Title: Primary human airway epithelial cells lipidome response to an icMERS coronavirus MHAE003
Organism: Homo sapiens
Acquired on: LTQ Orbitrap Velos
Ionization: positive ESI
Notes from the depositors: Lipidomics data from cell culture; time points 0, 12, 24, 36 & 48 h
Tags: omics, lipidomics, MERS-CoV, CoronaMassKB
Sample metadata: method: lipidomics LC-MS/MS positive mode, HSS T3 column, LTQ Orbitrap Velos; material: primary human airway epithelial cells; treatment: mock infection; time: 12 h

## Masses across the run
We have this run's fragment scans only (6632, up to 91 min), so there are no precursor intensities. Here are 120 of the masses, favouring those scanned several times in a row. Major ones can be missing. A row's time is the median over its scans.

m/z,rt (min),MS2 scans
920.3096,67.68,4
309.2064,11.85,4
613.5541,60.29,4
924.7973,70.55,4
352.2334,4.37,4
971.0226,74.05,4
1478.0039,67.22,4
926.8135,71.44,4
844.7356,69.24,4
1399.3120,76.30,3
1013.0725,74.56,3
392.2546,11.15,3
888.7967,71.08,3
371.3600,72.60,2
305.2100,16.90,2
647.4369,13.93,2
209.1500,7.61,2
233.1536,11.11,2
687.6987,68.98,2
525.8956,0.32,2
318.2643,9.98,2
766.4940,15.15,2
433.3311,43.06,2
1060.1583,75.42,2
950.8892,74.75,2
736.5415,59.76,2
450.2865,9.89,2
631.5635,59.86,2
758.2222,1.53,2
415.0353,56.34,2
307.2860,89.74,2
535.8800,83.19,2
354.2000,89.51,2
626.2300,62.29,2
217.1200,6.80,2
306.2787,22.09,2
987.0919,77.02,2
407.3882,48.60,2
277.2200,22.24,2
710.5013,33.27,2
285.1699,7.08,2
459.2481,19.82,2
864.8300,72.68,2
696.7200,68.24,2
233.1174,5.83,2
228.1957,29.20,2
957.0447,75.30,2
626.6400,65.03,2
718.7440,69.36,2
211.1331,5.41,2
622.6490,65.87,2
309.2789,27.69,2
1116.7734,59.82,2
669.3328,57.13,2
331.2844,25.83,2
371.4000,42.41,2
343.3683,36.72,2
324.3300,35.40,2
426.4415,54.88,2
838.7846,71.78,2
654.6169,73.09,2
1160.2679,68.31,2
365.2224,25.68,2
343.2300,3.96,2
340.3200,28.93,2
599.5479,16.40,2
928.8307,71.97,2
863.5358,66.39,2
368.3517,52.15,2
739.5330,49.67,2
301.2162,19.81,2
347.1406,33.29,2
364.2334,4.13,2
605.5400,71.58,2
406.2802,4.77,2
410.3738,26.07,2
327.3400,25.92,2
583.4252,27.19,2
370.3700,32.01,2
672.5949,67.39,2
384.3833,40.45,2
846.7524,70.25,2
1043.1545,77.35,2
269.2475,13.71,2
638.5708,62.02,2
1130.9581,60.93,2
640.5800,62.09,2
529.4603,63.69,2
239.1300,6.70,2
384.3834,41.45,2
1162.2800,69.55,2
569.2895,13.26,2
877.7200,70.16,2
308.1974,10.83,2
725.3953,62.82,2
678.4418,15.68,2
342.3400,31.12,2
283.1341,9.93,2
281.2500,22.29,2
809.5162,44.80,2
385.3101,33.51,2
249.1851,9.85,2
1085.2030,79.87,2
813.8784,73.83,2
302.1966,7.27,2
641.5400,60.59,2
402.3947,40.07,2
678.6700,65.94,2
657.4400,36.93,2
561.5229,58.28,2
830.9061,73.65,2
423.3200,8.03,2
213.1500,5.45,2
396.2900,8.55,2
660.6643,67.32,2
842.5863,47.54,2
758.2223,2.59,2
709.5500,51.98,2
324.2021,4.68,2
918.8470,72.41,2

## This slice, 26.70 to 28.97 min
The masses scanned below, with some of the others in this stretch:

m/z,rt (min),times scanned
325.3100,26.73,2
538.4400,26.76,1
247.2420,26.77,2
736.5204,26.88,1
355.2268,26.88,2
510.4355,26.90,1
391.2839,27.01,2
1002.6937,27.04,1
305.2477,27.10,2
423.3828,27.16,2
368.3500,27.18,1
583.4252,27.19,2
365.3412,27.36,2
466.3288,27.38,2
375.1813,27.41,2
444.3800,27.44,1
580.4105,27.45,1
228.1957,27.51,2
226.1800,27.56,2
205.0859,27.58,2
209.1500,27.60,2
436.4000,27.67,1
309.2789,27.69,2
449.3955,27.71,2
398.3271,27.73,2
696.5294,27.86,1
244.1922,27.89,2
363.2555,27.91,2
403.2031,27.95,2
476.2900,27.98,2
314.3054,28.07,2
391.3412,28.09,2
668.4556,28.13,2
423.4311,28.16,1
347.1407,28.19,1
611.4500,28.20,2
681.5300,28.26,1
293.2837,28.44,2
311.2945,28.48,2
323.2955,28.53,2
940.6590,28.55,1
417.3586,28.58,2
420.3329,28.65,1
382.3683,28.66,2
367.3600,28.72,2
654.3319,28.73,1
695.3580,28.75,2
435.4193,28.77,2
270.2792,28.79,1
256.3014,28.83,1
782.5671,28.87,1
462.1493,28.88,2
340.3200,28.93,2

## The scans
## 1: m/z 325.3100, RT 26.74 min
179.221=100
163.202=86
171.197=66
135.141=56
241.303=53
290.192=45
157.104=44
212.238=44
Composition C21H41O2+; not identified further. This scan alone may not settle the call. Some main peaks are unassigned, so the spectrum may be mixed.

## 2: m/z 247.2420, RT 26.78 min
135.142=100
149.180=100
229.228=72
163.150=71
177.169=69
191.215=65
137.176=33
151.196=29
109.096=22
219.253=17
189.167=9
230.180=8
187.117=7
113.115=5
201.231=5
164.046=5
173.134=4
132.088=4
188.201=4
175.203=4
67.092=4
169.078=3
Composition C18H31+; not identified further. This scan alone may not settle the call. Some main peaks are unassigned, so the spectrum may be mixed.

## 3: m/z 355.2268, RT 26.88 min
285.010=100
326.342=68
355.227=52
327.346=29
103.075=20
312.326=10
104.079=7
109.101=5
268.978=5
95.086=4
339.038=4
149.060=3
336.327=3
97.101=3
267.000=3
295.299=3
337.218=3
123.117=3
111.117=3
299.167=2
Ion formula probably C23H31O3+. This scan alone may not settle the call.

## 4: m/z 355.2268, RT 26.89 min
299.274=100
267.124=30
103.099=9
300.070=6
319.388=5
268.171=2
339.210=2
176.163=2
Ion formula probably C23H31O3+. This scan alone may not settle the call. Some main peaks are unassigned, so the spectrum may be mixed.

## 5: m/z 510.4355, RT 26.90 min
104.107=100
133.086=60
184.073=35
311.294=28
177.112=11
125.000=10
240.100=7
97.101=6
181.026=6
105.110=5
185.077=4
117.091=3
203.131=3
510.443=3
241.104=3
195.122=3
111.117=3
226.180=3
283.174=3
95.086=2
Small ions: 104.107 C5H14NO+, 97.101 C7H13+. Tentative formulas, best first: C31H57N3NaO+ 0.21. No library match.

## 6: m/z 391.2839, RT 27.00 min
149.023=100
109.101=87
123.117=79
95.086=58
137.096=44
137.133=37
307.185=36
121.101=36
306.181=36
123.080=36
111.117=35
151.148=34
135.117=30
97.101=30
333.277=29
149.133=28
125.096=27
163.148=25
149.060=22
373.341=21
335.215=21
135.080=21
Ion formula probably C24H39O4+.
Assigned peaks:
  95.086 C7H11+
  97.101 C7H13+
  109.101 C8H13+
  111.117 C8H15+
  121.101 C9H13+
  123.080 C8H11O+
  123.117 C9H15+
  125.096 C8H13O+
  135.080 C9H11O+
  135.117 C10H15+
  137.096 C9H13O+
  137.133 C10H17+
  149.023 C8H5O3+
  149.060 C9H9O2+
  149.133 C11H17+
  151.148 C11H19+
  163.148 C12H19+
  306.181 C18H26O4+•
  333.277 C22H37O2+ (loss of C2H2O2)

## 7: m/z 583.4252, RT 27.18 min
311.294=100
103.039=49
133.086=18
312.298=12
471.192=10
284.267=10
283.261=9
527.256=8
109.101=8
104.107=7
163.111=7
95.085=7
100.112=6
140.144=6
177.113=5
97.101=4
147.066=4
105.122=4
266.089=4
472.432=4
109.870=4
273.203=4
Small ions: 140.144 C9H18N+, 109.101 C8H13+, 104.107 C5H14NO+, 103.039 C4H7O3+, 100.112 C6H14N+, 95.085 C7H11+. No formula scored well. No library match.

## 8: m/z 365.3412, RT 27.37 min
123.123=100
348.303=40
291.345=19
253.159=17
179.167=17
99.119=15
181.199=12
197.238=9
Composition C24H45O2+; not identified further. This scan alone may not settle the call. Some main peaks are unassigned, so the spectrum may be mixed.

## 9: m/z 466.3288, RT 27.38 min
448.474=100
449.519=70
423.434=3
Composition C23H49NO6P+; not identified further. This scan alone may not settle the call. Some main peaks are unassigned, so the spectrum may be mixed.

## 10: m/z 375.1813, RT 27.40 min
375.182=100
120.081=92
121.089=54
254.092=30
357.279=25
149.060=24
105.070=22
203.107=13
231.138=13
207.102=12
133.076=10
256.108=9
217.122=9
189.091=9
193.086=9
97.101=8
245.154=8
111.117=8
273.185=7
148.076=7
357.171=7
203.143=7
Ion formula probably C22H23N4O2+.
Chance of each structure for C22H22N4O2 [M+H]+:
  Cc1ccc(N=Nc2cc(N=Nc3ccc(C)c(C)c3)c(O)cc2O)c(C)c1 (18%)
  4,6-bis[(2,4-dimethylphenyl)diazenyl]benzene-1,3-diol, Cc1ccc(N=Nc2cc(N=Nc3ccc(C)cc3C)c(O)cc2O)c(C)c1 (13%)
  Cc1ccc(NN=c2ccc(=O)c(=NNc3ccc(C)cc3C)c2=O)c(C)c1 (7%)
  other (62%)
Assigned peaks:
  97.101 C7H13+
  105.070 C8H9+
  111.117 C8H15+
  120.081 C8H10N+
  121.089 C8H11N+•
  133.076 C8H9N2+
  148.076 C9H10NO+
  149.060 C9H9O2+
  189.091 C12H13O2+ (loss of C10H10N4)
  203.107 C13H15O2+ (loss of C9H8N4)
  203.143 C14H19O+ (loss of C8H4N4O)
  207.102 C10H13N3O2+•
  217.122 C14H17O2+ (loss of C8H6N4)
  231.138 C15H19O2+ (loss of C7H4N4)
  254.092 C14H12N3O2+ (loss of C8H11N)
  256.108 C14H14N3O2+ (loss of C8H9N)
  357.171 C22H21N4O+ (loss of H2O)
  375.182 C22H23N4O2+ precursor

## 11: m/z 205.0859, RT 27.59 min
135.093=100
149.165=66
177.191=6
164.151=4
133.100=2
Ion formula probably C12H13O3+. This scan alone may not settle the call. Some main peaks are unassigned, so the spectrum may be mixed.

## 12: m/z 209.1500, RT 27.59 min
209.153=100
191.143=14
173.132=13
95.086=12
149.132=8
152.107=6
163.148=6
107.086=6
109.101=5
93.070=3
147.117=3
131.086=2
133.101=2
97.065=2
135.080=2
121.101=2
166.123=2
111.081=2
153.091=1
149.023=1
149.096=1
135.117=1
No formula scored well. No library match.

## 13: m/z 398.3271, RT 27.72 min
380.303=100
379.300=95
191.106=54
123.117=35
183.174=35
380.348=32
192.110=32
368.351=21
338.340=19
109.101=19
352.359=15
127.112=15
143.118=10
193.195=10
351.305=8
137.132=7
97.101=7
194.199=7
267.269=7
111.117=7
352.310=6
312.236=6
Small ions: 137.132 C10H17+, 127.112 C8H15O+, 123.117 C9H15+, 111.117 C8H15+, 109.101 C8H13+, 97.101 C7H13+. No formula scored well. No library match.

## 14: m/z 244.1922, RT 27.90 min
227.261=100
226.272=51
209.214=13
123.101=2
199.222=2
Composition C13H26NO3+; not identified further. This scan alone may not settle the call. Some main peaks are unassigned, so the spectrum may be mixed.

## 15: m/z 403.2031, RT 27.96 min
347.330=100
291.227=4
Ion formula probably C23H32O4P+. This scan alone may not settle the call. Some main peaks are unassigned, so the spectrum may be mixed.

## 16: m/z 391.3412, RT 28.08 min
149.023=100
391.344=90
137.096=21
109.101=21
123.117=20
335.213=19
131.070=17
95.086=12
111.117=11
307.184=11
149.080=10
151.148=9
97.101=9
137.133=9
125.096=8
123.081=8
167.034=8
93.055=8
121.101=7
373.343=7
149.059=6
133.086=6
Ion formula probably C22H47O5+. This scan alone may not settle the call.

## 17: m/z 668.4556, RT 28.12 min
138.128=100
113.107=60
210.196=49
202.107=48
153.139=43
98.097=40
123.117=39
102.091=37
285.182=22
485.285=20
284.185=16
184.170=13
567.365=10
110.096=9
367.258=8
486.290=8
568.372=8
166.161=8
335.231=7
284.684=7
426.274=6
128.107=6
Small ions: 153.139 C9H17N2+, 138.128 C9H16N+, 123.117 C9H15+, 113.107 C6H13N2+, 110.096 C7H12N+, 98.097 C6H12N+. No formula scored well. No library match.

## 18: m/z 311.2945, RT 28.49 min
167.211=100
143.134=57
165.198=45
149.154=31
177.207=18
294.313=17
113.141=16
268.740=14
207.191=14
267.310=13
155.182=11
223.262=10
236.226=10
Ion formula probably C20H39O2+. Some main peaks are unassigned, so the spectrum may be mixed.

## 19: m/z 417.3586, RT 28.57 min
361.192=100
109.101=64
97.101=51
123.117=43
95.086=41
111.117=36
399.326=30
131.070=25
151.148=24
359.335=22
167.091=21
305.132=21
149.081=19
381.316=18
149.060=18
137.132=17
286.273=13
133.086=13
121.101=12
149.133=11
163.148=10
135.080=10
Small ions: 163.148 C12H19+, 151.148 C11H19+, 149.133 C11H17+, 137.132 C10H17+, 123.117 C9H15+, 121.101 C9H13+, 111.117 C8H15+, 109.101 C8H13+, 97.101 C7H13+, 95.086 C7H11+. No formula scored well. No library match.

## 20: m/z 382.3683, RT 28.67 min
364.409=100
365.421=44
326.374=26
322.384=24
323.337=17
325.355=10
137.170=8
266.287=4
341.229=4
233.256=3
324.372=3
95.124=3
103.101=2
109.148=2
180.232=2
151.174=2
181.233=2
Ion formula probably C24H48NO2+. This scan alone may not settle the call. Some main peaks are unassigned, so the spectrum may be mixed.

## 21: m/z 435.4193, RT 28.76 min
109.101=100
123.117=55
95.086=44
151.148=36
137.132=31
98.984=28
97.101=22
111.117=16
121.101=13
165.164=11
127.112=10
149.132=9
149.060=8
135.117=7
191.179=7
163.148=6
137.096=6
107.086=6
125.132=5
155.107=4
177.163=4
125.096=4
Tentative formulas, best first: C29H55O2+ 0.61. Under C29H55O2+: assigned ions: 191.179 C14H23+, 177.163 C13H21+, 165.164 C12H21+, 163.148 C12H19+, 155.107 C9H15O2+, 151.148 C11H19+, 149.132 C11H17+, 137.132 C10H17+, 137.096 C9H13O+, 135.117 C10H15+, 127.112 C8H15O+, 125.132 C9H17+, 123.117 C9H15+, 121.101 C9H13+, 111.117 C8H15+, 109.101 C8H13+, 107.086 C8H11+, 97.101 C7H13+, 95.086 C7H11+. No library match.

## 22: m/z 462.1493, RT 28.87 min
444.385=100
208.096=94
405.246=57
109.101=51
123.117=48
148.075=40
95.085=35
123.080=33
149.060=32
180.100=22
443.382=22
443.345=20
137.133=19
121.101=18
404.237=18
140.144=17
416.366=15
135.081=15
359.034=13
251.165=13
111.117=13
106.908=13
Small ions: 140.144 C9H18N+, 137.133 C10H17+, 135.081 C9H11O+, 123.117 C9H15+, 121.101 C9H13+, 111.117 C8H15+, 109.101 C8H13+, 95.085 C7H11+. No formula scored well. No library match.

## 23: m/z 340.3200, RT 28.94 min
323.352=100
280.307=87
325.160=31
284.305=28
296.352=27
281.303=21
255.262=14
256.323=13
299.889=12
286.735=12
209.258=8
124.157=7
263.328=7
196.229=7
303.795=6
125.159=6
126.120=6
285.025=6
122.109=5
Composition C21H42NO2+; not identified further. This scan alone may not settle the call. Some main peaks are unassigned, so the spectrum may be mixed.

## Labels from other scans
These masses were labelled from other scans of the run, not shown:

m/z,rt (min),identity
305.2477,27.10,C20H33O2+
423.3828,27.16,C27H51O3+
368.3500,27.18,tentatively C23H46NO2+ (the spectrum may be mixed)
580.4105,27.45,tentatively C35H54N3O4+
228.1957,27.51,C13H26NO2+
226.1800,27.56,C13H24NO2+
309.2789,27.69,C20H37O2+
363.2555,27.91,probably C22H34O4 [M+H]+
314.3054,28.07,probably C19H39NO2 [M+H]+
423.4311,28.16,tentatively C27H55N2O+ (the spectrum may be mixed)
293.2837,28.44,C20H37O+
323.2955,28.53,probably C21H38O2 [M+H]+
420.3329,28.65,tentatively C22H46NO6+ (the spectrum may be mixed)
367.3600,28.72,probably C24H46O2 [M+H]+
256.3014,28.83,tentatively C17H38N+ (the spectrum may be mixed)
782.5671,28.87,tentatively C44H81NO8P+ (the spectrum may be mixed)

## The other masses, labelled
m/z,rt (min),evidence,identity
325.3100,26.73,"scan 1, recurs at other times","probably C21H41O2+ (the spectrum may be mixed) (perhaps background, or a peak's tail)"
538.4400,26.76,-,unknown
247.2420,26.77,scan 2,probably C18H31+ (the spectrum may be mixed)
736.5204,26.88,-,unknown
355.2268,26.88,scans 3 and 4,tentatively C23H31O3+
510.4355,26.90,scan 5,unknown
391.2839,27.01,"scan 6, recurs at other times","tentatively C24H39O4+ (perhaps background, or a peak's tail)"
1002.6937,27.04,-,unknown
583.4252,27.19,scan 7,unknown
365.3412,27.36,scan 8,probably C24H45O2+ (the spectrum may be mixed)
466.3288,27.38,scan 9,probably C23H49NO6P+ (the spectrum may be mixed)
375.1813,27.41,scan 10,tentatively C22H23N4O2+
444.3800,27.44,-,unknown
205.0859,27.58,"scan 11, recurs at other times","tentatively C12H13O3+ (the spectrum may be mixed) (perhaps background, or a peak's tail)"
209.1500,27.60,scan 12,unknown
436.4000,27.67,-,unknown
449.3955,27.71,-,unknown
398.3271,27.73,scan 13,unknown
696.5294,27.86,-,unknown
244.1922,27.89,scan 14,probably C13H26NO3+ (the spectrum may be mixed)
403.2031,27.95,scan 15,tentatively C23H32O4P+ (the spectrum may be mixed)
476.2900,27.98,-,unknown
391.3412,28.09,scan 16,tentatively C22H47O5+
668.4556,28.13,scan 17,unknown
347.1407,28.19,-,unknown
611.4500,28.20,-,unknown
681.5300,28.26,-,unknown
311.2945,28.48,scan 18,tentatively C20H39O2+ (the spectrum may be mixed)
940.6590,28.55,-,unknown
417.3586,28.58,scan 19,unknown
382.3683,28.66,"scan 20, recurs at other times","tentatively C24H48NO2+ (the spectrum may be mixed) (perhaps background, or a peak's tail)"
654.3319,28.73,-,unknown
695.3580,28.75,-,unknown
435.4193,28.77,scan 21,unknown
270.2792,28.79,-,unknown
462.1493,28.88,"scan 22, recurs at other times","unknown (perhaps background, or a peak's tail)"
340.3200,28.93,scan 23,probably C21H42NO2+ (the spectrum may be mixed)